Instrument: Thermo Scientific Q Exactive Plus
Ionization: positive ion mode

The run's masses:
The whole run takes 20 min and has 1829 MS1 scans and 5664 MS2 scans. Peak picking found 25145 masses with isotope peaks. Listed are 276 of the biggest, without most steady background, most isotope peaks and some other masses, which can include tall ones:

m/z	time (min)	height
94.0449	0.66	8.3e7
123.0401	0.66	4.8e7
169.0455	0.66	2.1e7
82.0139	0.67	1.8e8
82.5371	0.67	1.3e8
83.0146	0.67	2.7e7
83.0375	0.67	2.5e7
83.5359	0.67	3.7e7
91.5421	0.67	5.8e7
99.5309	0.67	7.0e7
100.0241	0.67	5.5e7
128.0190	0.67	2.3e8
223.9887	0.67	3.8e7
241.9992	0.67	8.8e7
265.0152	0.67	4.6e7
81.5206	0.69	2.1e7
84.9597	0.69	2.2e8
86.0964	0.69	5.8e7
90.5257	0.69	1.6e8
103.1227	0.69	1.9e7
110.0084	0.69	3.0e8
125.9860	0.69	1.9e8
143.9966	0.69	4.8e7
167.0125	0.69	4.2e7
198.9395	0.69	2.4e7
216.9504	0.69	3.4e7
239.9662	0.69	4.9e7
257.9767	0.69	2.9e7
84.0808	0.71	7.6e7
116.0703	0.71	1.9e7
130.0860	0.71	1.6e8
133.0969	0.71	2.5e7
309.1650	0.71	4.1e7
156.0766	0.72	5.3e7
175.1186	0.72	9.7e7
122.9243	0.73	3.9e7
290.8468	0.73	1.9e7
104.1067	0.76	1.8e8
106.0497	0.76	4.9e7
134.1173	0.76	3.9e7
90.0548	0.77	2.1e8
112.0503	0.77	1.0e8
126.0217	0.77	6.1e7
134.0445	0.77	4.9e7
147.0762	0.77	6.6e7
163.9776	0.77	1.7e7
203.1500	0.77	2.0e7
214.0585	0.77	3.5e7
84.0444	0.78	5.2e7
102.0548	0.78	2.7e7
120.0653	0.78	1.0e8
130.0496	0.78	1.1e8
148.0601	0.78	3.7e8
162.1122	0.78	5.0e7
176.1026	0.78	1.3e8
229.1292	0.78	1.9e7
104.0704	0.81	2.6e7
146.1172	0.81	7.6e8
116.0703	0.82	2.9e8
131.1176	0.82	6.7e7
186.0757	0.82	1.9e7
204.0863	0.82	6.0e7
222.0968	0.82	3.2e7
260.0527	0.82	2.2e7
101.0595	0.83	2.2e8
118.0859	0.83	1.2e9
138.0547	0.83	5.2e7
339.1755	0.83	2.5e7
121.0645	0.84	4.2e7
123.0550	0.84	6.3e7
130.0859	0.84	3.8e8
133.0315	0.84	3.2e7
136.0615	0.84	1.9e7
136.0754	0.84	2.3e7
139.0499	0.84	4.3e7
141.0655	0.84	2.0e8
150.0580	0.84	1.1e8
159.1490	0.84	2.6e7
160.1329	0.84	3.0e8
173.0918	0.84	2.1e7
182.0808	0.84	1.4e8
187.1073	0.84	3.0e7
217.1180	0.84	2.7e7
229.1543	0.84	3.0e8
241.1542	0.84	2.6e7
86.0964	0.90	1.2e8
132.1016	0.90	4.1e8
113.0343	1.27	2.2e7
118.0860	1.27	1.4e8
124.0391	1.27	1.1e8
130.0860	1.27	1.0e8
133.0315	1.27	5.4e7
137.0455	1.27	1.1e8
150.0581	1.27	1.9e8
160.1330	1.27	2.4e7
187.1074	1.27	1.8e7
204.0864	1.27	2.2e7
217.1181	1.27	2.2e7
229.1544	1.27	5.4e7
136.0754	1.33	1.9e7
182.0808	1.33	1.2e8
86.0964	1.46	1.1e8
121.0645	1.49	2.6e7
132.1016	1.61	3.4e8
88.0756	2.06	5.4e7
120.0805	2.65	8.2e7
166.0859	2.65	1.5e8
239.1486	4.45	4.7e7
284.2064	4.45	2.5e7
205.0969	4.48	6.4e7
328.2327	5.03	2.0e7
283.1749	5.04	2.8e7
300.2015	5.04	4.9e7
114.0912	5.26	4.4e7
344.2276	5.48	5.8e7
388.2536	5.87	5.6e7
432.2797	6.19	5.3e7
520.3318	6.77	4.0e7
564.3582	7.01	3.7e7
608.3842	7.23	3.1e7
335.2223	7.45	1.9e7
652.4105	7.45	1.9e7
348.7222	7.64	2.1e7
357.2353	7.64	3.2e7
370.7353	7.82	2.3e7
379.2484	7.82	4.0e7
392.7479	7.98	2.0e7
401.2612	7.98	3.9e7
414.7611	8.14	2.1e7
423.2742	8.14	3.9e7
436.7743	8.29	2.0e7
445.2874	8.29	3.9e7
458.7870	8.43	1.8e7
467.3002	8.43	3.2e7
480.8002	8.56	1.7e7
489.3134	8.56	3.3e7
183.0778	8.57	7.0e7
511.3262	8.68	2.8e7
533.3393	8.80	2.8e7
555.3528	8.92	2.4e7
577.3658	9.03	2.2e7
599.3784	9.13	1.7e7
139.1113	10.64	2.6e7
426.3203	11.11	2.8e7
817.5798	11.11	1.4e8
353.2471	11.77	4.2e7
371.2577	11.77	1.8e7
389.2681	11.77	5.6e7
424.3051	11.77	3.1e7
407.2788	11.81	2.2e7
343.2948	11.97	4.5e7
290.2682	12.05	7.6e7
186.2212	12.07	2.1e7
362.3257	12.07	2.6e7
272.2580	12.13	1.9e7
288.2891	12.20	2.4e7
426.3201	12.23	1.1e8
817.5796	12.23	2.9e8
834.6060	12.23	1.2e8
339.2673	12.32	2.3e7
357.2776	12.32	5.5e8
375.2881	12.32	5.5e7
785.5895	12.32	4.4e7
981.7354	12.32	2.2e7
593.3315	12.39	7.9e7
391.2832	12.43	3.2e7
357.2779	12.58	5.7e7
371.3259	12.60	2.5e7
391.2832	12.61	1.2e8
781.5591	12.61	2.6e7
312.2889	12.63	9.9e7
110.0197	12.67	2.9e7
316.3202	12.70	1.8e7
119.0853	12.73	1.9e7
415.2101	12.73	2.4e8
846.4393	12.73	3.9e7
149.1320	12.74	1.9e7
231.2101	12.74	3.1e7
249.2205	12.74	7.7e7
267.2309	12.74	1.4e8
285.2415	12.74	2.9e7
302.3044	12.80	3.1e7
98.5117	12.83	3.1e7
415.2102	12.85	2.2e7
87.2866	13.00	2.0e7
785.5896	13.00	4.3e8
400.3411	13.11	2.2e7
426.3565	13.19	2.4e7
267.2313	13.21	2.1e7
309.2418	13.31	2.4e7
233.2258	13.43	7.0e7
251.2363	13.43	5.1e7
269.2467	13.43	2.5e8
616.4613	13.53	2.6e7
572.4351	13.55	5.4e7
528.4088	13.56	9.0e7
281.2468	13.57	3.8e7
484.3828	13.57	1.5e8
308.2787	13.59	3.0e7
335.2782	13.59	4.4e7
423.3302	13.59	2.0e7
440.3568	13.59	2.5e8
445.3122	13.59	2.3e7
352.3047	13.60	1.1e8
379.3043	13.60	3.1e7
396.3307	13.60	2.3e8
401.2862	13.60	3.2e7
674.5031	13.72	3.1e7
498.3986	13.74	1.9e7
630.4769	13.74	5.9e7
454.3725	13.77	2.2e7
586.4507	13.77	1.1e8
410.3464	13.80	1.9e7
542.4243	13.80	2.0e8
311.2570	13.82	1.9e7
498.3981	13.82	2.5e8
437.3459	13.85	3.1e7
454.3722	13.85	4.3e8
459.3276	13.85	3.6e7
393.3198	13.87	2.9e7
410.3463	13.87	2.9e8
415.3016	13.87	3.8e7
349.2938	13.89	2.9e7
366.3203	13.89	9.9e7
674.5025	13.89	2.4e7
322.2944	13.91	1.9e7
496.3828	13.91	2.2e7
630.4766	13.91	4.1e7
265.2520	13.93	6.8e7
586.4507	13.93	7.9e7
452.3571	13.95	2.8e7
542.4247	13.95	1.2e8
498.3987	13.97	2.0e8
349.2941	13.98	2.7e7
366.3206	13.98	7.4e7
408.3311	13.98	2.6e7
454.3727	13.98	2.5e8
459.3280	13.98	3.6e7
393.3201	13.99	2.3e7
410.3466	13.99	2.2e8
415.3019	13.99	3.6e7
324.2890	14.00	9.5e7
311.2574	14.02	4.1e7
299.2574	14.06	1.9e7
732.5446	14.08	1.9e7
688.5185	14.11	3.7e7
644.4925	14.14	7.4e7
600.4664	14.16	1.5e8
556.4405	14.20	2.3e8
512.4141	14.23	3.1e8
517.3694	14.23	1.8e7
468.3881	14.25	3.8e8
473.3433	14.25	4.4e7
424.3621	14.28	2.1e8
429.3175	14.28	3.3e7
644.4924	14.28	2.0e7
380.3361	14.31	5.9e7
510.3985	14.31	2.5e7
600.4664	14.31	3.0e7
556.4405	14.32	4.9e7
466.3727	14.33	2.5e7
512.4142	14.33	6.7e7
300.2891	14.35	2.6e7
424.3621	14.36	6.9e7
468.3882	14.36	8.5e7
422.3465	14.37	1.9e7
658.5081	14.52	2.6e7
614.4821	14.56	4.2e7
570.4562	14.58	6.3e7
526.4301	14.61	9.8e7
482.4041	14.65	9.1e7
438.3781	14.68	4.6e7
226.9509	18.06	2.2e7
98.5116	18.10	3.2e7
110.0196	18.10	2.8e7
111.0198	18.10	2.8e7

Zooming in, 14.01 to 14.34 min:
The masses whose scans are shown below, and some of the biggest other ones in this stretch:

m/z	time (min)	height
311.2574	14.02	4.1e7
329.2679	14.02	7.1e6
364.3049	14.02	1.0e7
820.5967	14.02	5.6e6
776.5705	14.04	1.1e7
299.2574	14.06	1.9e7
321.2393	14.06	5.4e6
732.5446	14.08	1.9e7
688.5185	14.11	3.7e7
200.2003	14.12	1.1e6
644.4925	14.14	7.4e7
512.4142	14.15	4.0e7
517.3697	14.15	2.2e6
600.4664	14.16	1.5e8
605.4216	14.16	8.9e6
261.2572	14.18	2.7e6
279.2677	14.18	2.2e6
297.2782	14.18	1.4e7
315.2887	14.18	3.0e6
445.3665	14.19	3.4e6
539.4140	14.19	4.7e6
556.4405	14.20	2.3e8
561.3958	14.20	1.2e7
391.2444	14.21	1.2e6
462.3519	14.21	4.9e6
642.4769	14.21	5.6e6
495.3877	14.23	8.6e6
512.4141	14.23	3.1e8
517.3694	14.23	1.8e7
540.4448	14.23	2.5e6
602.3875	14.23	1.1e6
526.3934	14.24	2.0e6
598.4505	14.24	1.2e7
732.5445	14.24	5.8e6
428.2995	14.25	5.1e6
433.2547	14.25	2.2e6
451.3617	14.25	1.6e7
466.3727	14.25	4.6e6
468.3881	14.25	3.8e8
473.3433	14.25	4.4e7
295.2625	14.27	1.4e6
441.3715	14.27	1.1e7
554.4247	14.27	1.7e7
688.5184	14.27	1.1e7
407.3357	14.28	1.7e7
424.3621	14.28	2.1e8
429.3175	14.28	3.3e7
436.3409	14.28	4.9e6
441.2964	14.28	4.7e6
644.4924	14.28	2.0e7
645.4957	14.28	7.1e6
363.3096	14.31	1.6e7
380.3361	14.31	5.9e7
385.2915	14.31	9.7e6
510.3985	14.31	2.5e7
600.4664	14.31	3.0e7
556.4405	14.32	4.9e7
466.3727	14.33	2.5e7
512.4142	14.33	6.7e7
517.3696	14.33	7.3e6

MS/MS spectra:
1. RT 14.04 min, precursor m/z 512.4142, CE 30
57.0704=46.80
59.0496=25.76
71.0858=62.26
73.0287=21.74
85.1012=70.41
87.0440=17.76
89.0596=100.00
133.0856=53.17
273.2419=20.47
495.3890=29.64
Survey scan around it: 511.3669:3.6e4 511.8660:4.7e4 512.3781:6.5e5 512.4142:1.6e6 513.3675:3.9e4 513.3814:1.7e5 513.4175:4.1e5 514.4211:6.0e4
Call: Tentatively Dodecylheptaglycol, CCCCCCCCCCCCOCCOCCOCCOCCOCCOCCOCCO or a related isomer (C26H54O8, [M+NH4]+). Estimated probability 0.51. Class: Organooxygen compounds.
Peak formulas, by exact mass:
- 495.3890: C26H55O8+ (NH3 lost)
- 273.2419: C16H33O3+
- 89.0596: C4H9O2+
- 87.0440: C4H7O2+
- 85.1012: C6H13+
- 73.0287: C3H5O2+
- 71.0858: C5H11+
- 59.0496: C3H7O+
- 57.0704: C4H9+

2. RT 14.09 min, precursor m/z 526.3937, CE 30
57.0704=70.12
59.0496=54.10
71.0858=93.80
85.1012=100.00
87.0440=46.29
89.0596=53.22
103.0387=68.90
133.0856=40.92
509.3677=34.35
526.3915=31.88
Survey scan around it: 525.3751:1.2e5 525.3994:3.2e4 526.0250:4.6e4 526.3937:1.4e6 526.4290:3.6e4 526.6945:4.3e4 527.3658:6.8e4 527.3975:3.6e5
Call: Ion C26H56NO9+, likely [M+NH4]+ of C26H52O9; structure open. Estimated probability 0.95. Class: Carboxylic acids and derivatives.
Peak formulas, by exact mass:
- 526.3915: C26H56NO9+ (precursor)
- 509.3677: C26H53O9+ (NH3 lost)
- 103.0387: C4H7O3+
- 89.0596: C4H9O2+
- 87.0440: C4H7O2+
- 85.1012: C6H13+
- 71.0858: C5H11+
- 59.0496: C3H7O+
- 57.0704: C4H9+

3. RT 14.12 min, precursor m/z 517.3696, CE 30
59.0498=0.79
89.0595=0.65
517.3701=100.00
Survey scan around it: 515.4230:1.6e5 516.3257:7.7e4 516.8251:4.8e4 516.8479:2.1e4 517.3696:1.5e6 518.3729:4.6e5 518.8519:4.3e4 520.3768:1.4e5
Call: Elutes with scan 1, and together they fit one molecule, C26H54O8, as [M+NH4]+ there and [M+Na]+ here. That would make the ion C26H54NaO8+.
Peak formulas, by exact mass:
- 517.3701: C26H54NaO8+ (precursor)
- 89.0595: C4H9O2+
- 59.0498: C3H7O+

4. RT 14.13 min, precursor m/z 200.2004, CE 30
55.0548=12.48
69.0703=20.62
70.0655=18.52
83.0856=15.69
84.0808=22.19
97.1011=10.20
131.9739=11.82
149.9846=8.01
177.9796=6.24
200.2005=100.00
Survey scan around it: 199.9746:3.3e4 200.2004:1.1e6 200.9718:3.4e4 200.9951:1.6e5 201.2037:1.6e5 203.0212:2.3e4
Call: Ion C12H26NO+, likely [M+H]+ of C12H25NO; structure open. Estimated probability 0.84.
Peak formulas, by exact mass:
- 200.2005: C12H26NO+ (precursor)
- 97.1011: C7H13+
- 84.0808: C5H10N+
- 83.0856: C6H11+
- 70.0655: C4H8N+
- 69.0703: C5H9+
- 55.0548: C4H7+

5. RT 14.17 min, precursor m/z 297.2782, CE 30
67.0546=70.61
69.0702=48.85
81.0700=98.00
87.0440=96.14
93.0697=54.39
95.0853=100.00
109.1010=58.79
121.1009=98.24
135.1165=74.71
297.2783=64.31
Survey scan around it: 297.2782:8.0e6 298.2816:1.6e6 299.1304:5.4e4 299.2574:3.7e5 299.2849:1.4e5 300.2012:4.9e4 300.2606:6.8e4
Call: Composition C19H37O2+; not identified further. Estimated probability 1.00.
Peak formulas, by exact mass:
- 297.2783: C19H37O2+ (precursor)
- 135.1165: C10H15+
- 121.1009: C9H13+
- 109.1010: C8H13+
- 95.0853: C7H11+
- 93.0697: C7H9+
- 87.0440: C4H7O2+
- 81.0700: C6H9+
- 69.0702: C5H9+
- 67.0546: C5H7+

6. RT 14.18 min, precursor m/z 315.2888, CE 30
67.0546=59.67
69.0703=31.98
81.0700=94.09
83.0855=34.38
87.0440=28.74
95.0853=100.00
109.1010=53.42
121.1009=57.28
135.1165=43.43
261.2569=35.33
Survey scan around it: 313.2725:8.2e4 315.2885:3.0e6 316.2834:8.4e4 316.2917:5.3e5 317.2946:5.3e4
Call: Ion C19H39O3+, likely [M+H]+ of C19H38O3; structure open. Estimated probability 0.92.
Peak formulas, by exact mass:
- 261.2569: C19H33+ (3 H2O lost)
- 135.1165: C10H15+
- 121.1009: C9H13+
- 109.1010: C8H13+
- 95.0853: C7H11+
- 87.0440: C4H7O2+
- 83.0855: C6H11+
- 81.0700: C6H9+
- 69.0703: C5H9+
- 67.0546: C5H7+

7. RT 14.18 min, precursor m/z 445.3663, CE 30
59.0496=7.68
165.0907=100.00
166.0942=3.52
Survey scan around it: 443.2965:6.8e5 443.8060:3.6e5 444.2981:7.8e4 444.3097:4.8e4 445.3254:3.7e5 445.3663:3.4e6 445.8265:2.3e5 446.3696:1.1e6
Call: Composition C29H49O3+; not identified further. Estimated probability 0.99. Class: Prenol lipids.
Peak formulas, by exact mass:
- 165.0907: C10H13O2+
- 59.0496: C3H7O+

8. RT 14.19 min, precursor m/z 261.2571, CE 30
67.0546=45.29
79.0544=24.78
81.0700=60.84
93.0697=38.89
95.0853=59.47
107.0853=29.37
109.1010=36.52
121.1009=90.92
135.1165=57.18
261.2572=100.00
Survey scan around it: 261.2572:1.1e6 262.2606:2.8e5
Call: Elutes with scan 6, which has this ion among its fragments, so it may be a piece formed before the scan. Going by this scan only: Composition C19H33+; not identified further. Estimated probability 1.00.
Peak formulas, by exact mass:
- 261.2572: C19H33+ (precursor)
- 135.1165: C10H15+
- 121.1009: C9H13+
- 109.1010: C8H13+
- 107.0853: C8H11+
- 95.0853: C7H11+
- 93.0697: C7H9+
- 81.0700: C6H9+
- 79.0544: C6H7+
- 67.0546: C5H7+

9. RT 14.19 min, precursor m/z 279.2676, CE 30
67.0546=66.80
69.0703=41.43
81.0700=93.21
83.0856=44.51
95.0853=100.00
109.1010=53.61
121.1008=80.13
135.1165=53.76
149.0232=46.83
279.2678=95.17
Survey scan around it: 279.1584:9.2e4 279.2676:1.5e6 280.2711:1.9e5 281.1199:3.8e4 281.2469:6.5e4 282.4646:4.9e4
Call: Appears at about the same time as scan 6, and the two masses fit one molecule, C19H38O3, as [M+H]+ there and [M+H-2H2O]+ here. The ion is then C19H35O+.
Peak formulas, by exact mass:
- 279.2678: C19H35O+ (precursor)
- 135.1165: C10H15+
- 121.1008: C9H13+
- 109.1010: C8H13+
- 95.0853: C7H11+
- 83.0856: C6H11+
- 81.0700: C6H9+
- 69.0703: C5H9+
- 67.0546: C5H7+

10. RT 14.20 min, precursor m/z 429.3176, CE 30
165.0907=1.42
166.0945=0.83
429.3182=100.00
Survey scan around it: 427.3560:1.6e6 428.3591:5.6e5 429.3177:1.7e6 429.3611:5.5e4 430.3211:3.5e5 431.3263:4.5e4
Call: Ion C22H46NaO6+, likely [M+Na]+ of C22H46O6; structure open. This ion alone may not settle the call. Estimated probability 0.92.
Peak formulas, by exact mass:
- 429.3182: C22H46NaO6+ (precursor)
- 165.0907: C10H13O2+

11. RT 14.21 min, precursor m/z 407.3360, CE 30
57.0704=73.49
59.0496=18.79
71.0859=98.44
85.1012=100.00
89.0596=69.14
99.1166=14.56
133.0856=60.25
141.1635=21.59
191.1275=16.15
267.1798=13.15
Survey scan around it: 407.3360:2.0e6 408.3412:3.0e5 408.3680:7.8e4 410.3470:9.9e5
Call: Appears at about the same time as scan 10, and together they fit one molecule, C22H46O6, as [M+Na]+ there and [M+H]+ here. The ion is then C22H47O6+.
Peak formulas, by exact mass:
- 267.1798: C12H27O6+
- 191.1275: C9H19O4+
- 141.1635: C10H21+
- 99.1166: C7H15+
- 85.1012: C6H13+
- 71.0859: C5H11+
- 59.0496: C3H7O+
- 57.0704: C4H9+

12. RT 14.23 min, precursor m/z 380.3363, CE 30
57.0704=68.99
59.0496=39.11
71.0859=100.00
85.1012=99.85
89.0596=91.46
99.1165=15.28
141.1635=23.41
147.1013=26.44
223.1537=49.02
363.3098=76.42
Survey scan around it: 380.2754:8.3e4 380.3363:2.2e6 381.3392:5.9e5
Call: Tentatively 2-[2-[2-[2-(5-methylundecoxy)ethoxy]ethoxy]ethoxy]ethanol, CCCCCCC(C)CCCCOCCOCCOCCOCCO or a related isomer (C20H42O5, [M+NH4]+). Estimated probability 0.51. Class: Organooxygen compounds.
Peak formulas, by exact mass:
- 363.3098: C20H43O5+ (NH3 lost)
- 223.1537: C10H23O5+
- 147.1013: C7H15O3+
- 141.1635: C10H21+
- 99.1165: C7H15+
- 85.1012: C6H13+
- 71.0859: C5H11+
- 59.0496: C3H7O+
- 57.0704: C4H9+

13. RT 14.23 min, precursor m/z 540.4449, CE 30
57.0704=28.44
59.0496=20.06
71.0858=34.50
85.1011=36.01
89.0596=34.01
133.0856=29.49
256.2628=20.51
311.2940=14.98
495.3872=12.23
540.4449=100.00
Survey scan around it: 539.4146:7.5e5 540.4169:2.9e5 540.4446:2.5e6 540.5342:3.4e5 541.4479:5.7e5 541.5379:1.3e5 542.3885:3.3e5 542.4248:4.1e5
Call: Composition C28H62NO8+; not identified further. Estimated probability 0.98. Class: Organooxygen compounds.
Peak formulas, by exact mass:
- 540.4449: C28H62NO8+ (precursor)
- 495.3872: C26H55O8+ (C2H7N lost)
- 256.2628: C16H34NO+
- 85.1011: C6H13+
- 71.0858: C5H11+
- 59.0496: C3H7O+
- 57.0704: C4H9+

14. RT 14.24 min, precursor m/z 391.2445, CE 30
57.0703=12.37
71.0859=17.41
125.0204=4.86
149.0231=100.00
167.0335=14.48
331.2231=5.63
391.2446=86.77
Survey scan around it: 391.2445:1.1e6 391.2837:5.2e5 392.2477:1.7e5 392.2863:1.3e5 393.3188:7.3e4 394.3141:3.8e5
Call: Ranked ion formulas (unconfirmed): C21H36NaO5+ 0.54. If right, neutral C21H36O5, [M+Na]+. If C21H36NaO5+: fragments: 331.2231 C19H32NaO3+, 167.0335 C8H7O4+, 149.0231 C8H5O3+, 125.0204 C4H6NaO3+, 71.0859 C5H11+, 57.0703 C4H9+.

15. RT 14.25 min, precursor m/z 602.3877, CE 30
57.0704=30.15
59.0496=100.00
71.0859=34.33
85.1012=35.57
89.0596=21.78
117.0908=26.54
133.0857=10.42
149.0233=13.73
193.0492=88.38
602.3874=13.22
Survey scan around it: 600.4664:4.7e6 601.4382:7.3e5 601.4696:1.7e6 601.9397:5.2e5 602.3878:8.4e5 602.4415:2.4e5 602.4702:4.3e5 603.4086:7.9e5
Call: By mass alone: 117.0908 C6H13O2+, 89.0596 C4H9O2+, 85.1012 C6H13+, 71.0859 C5H11+, 59.0496 C3H7O+, 57.0704 C4H9+. Possible markers: 89.0596 (polyethylene glycol unit). The spectrum may be mixed.

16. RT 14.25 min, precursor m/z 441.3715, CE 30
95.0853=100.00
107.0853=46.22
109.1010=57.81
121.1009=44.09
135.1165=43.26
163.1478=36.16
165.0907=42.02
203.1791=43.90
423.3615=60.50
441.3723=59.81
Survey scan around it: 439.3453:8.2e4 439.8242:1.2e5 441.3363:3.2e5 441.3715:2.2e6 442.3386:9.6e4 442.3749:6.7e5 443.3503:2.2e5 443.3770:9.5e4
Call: Composition C30H49O2+; not identified further. Estimated probability 1.00. Class: Prenol lipids.
Peak formulas, by exact mass:
- 441.3723: C30H49O2+ (precursor)
- 423.3615: C30H47O+ (H2O lost)
- 203.1791: C15H23+
- 165.0907: C10H13O2+
- 163.1478: C12H19+
- 135.1165: C10H15+
- 121.1009: C9H13+
- 109.1010: C8H13+
- 107.0853: C8H11+
- 95.0853: C7H11+

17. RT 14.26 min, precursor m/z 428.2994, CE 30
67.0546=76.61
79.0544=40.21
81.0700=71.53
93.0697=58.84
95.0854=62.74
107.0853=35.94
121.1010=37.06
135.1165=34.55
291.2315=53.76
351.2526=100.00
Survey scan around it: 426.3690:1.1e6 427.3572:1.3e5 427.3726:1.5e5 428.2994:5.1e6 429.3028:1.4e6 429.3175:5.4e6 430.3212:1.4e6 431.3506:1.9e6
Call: Composition C23H42NO6+; not identified further. Estimated probability 0.99. Class: Fatty Acyls.
Peak formulas, by exact mass:
- 351.2526: C21H35O4+ (C2H7NO2 lost)
- 291.2315: C19H31O2+
- 135.1165: C10H15+
- 121.1010: C9H13+
- 107.0853: C8H11+
- 95.0854: C7H11+
- 93.0697: C7H9+
- 81.0700: C6H9+
- 79.0544: C6H7+
- 67.0546: C5H7+

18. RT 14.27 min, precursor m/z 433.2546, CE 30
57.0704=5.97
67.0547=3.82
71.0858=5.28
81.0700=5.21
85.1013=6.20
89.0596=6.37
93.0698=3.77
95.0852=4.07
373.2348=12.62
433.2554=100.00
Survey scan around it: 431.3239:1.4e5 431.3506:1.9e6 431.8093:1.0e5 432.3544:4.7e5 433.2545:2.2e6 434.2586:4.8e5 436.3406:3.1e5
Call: Ion C23H38NaO6+, likely [M+Na]+ of C23H38O6; structure open. Estimated probability 0.92. Class: Fatty Acyls. This ion alone may not settle the call.
Peak formulas, by exact mass:
- 433.2554: C23H38NaO6+ (precursor)
- 373.2348: C21H34NaO4+ (C2H4O2 lost)
- 95.0852: C7H11+
- 93.0698: C7H9+
- 85.1013: C6H13+
- 81.0700: C6H9+
- 71.0858: C5H11+
- 67.0547: C5H7+
- 57.0704: C4H9+

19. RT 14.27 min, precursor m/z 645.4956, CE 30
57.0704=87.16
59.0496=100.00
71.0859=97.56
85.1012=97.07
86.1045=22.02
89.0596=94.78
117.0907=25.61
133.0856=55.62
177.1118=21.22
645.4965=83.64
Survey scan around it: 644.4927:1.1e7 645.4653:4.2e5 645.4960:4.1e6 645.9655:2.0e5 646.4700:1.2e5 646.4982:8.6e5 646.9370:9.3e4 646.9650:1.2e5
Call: Ion C32H70NO11+, likely [M+NH4]+ of C32H66O11; structure open. Estimated probability 0.93. Class: Organooxygen compounds. The selected precursor is its M+1 isotope peak.

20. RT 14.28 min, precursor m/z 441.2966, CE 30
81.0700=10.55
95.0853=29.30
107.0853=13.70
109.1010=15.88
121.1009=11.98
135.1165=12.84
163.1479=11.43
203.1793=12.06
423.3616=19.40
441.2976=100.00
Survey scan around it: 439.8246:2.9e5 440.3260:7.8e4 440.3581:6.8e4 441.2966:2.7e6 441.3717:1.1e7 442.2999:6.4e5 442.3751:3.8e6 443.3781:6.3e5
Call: Tentatively the lipid MG 23:5 (C26H42O4, [M+Na]+). This ion alone may not settle the call. Estimated probability 0.59. The spectrum may be mixed.
Peak formulas, by exact mass:
- 441.2976: C26H42NaO4+ (precursor)
- 203.1793: C15H23+
- 163.1479: C12H19+
- 135.1165: C10H15+
- 121.1009: C9H13+
- 109.1010: C8H13+
- 107.0853: C8H11+
- 95.0853: C7H11+
- 81.0700: C6H9+

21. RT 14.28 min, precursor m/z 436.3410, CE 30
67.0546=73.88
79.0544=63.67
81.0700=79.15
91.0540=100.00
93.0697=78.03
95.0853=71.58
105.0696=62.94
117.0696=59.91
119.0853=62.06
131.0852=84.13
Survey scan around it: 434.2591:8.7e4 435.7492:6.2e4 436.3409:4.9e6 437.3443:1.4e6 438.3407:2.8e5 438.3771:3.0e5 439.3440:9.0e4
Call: Appears at about the same time as scan 20, and together they fit one molecule, C26H42O4, as [M+Na]+ there and [M+NH4]+ here. The ion is then C26H46NO4+.
Peak formulas, by exact mass:
- 131.0852: C10H11+
- 119.0853: C9H11+
- 117.0696: C9H9+
- 105.0696: C8H9+
- 95.0853: C7H11+
- 93.0697: C7H9+
- 91.0540: C7H7+
- 81.0700: C6H9+
- 79.0544: C6H7+
- 67.0546: C5H7+

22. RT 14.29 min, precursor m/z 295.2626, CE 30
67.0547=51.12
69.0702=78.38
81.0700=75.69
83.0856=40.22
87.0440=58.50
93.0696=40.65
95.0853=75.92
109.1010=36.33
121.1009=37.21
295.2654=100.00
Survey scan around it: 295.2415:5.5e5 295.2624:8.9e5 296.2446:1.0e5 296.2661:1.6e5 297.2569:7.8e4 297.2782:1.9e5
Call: Composition C19H35O2+; not identified further. Estimated probability 0.99.
Peak formulas, by exact mass:
- 295.2654: C19H35O2+ (precursor)
- 121.1009: C9H13+
- 109.1010: C8H13+
- 95.0853: C7H11+
- 93.0696: C7H9+
- 87.0440: C4H7O2+
- 83.0856: C6H11+
- 81.0700: C6H9+
- 69.0702: C5H9+
- 67.0547: C5H7+

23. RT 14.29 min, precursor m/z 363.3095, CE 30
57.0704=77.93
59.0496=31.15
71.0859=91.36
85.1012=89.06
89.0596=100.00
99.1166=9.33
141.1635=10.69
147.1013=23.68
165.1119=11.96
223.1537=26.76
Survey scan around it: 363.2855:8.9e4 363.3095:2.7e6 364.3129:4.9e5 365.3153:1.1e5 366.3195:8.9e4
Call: Comes out with scan 12, and together they fit one molecule, C20H42O5, as [M+NH4]+ there and [M+H]+ here. That would make the ion C20H43O5+.
Peak formulas, by exact mass:
- 223.1537: C10H23O5+
- 165.1119: C7H17O4+
- 147.1013: C7H15O3+
- 141.1635: C10H21+
- 99.1166: C7H15+
- 85.1012: C6H13+
- 71.0859: C5H11+
- 59.0496: C3H7O+
- 57.0704: C4H9+

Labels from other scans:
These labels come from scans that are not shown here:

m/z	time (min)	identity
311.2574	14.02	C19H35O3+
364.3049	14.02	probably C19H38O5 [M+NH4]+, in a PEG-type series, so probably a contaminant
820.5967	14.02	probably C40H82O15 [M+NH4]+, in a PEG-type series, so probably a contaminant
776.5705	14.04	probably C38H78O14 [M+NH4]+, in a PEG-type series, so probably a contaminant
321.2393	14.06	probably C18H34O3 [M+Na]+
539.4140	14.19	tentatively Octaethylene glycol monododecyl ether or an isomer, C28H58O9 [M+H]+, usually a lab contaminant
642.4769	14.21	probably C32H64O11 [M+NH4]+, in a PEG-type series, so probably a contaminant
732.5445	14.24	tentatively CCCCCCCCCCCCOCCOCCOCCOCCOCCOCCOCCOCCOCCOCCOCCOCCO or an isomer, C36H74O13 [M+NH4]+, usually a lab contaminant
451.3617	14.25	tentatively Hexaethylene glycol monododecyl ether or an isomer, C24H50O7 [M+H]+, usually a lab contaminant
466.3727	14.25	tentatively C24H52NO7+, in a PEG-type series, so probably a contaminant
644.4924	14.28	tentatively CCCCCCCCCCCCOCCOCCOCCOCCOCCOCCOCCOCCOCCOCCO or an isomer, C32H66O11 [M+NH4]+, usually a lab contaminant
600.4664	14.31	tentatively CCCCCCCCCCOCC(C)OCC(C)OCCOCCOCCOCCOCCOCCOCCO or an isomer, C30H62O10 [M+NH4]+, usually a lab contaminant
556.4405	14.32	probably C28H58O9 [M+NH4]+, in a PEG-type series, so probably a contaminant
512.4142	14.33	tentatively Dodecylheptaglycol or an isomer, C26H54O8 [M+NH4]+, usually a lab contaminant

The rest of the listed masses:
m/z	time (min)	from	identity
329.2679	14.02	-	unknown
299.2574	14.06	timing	probably [M+H]+ of the molecule that gives 321.2393 (C18H34O3)
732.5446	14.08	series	likely an ethoxylated polymer, one of a series 44.026 Da apart in neutral mass
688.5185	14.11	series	likely an ethoxylated polymer, one of a series 44.026 Da apart in neutral mass
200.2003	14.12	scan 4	probably C12H25NO [M+H]+
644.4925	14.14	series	likely an ethoxylated polymer, one of a series 44.026 Da apart in neutral mass
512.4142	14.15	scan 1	tentatively Dodecylheptaglycol or an isomer, C26H54O8 [M+NH4]+, usually a lab contaminant
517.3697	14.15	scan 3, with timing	probably [M+Na]+ of the molecule that gives 512.4142 (tentatively Dodecylheptaglycol or an isomer), usually a lab contaminant
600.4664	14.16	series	likely an ethoxylated polymer, one of a series 44.026 Da apart in neutral mass
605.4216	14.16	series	likely an ethoxylated polymer, one of a series 44.026 Da apart in neutral mass
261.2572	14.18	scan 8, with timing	C19H33+, probably an in-source fragment of the molecule that gives 315.2887 (C19H38O3)
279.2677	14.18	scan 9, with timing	probably [M+H-2H2O]+ of the molecule that gives 315.2887 (C19H38O3)
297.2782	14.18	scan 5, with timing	probably [M+H-H2O]+ of the molecule that gives 315.2887 (C19H38O3)
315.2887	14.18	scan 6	probably C19H38O3 [M+H]+
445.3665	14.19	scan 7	C29H49O3+
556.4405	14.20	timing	probably [M+NH4]+ of the molecule that gives 539.4140 (tentatively Octaethylene glycol monododecyl ether or an isomer), usually a lab contaminant
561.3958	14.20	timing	probably [M+Na]+ of the molecule that gives 539.4140 (tentatively Octaethylene glycol monododecyl ether or an isomer), usually a lab contaminant
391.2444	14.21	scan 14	unknown
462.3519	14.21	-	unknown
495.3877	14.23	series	likely an ethoxylated polymer, one of a series 44.026 Da apart in neutral mass
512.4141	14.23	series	likely an ethoxylated polymer, one of a series 44.026 Da apart in neutral mass
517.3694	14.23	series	likely an ethoxylated polymer, one of a series 44.026 Da apart in neutral mass
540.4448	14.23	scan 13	C28H62NO8+
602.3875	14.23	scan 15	unknown
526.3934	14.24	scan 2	probably C26H52O9 [M+NH4]+
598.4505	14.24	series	likely an ethoxylated polymer, one of a series 44.026 Da apart in neutral mass
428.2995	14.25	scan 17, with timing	probably [M+NH4]+ of the molecule that gives 433.2547 (C23H38O6)
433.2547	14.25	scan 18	probably C23H38O6 [M+Na]+
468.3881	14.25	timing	probably [M+NH4]+ of the molecule that gives 451.3617 (tentatively Hexaethylene glycol monododecyl ether or an isomer), usually a lab contaminant
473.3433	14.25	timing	probably [M+Na]+ of the molecule that gives 451.3617 (tentatively Hexaethylene glycol monododecyl ether or an isomer), usually a lab contaminant
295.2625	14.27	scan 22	C19H35O2+
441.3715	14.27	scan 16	C30H49O2+
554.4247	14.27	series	likely an ethoxylated polymer, one of a series 44.026 Da apart in neutral mass
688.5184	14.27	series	likely an ethoxylated polymer, one of a series 44.026 Da apart in neutral mass
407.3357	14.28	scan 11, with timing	probably [M+H]+ of the molecule that gives 429.3175 (C22H46O6), in a PEG-type series, so probably a contaminant
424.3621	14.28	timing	probably [M+NH4]+ of the molecule that gives 429.3175 (C22H46O6), in a PEG-type series, so probably a contaminant
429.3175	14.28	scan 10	probably C22H46O6 [M+Na]+, in a PEG-type series, so probably a contaminant
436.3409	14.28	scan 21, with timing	probably [M+NH4]+ of the molecule that gives 441.2964 (tentatively MG 23:5)
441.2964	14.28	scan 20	tentatively MG 23:5, C26H42O4 [M+Na]+ (the spectrum may be mixed)
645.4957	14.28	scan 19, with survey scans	probably an isotope peak of 644.4924
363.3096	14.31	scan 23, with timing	probably [M+H]+ of the molecule that gives 380.3361 (C20H42O5), usually a lab contaminant
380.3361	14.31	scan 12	tentatively 2-[2-[2-[2-(5-methylundecoxy)ethoxy]ethoxy]ethoxy]ethanol or an isomer, C20H42O5 [M+NH4]+, usually a lab contaminant
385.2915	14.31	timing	probably [M+Na]+ of the molecule that gives 380.3361 (C20H42O5), usually a lab contaminant
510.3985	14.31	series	likely an ethoxylated polymer, one of a series 44.026 Da apart in neutral mass
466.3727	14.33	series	likely an ethoxylated polymer, one of a series 44.026 Da apart in neutral mass
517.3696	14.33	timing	probably [M+Na]+ of the molecule that gives 512.4142 (tentatively Dodecylheptaglycol or an isomer), usually a lab contaminant

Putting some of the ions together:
- At 14.06 min, 2 masses probably come from one molecule, C18H34O3: 321.2393 [M+Na]+ and 299.2574 [M+H]+.
- At 14.15 min, 2 masses probably come from one molecule, tentatively Dodecylheptaglycol or an isomer (C26H54O8), usually a lab contaminant: 512.4142 [M+NH4]+ and 517.3697 [M+Na]+.
- At 14.18 min, 4 masses probably come from one molecule, C19H38O3: 315.2887 [M+H]+, 297.2782 [M+H-H2O]+, 279.2677 [M+H-2H2O]+ and 261.2572 fragment.
- At 14.19 min, 3 masses probably come from one molecule, tentatively Octaethylene glycol monododecyl ether or an isomer (C28H58O9), usually a lab contaminant: 539.4140 [M+H]+, 561.3958 [M+Na]+ and 556.4405 [M+NH4]+.
- At 14.25 min, 3 masses probably come from one molecule, tentatively Hexaethylene glycol monododecyl ether or an isomer (C24H50O7), usually a lab contaminant: 451.3617 [M+H]+, 473.3433 [M+Na]+ and 468.3881 [M+NH4]+.
- At 14.25 min, 2 masses probably come from one molecule, C23H38O6: 433.2547 [M+Na]+ and 428.2995 [M+NH4]+.
- At 14.28 min, 2 masses probably come from one molecule, tentatively MG 23:5 (C26H42O4): 441.2964 [M+Na]+ and 436.3409 [M+NH4]+.
- At 14.28 min, 3 masses probably come from one molecule, C22H46O6, in a PEG-type series, so probably a contaminant: 429.3175 [M+Na]+, 407.3357 [M+H]+ and 424.3621 [M+NH4]+.
- At 14.31 min, 3 masses probably come from one molecule, tentatively 2-[2-[2-[2-(5-methylundecoxy)ethoxy]ethoxy]ethoxy]ethanol or an isomer (C20H42O5), usually a lab contaminant: 380.3361 [M+NH4]+, 363.3096 [M+H]+ and 385.2915 [M+Na]+.
- At 14.33 min, 2 masses probably come from one molecule, tentatively Dodecylheptaglycol or an isomer (C26H54O8), usually a lab contaminant: 512.4142 [M+NH4]+ and 517.3696 [M+Na]+.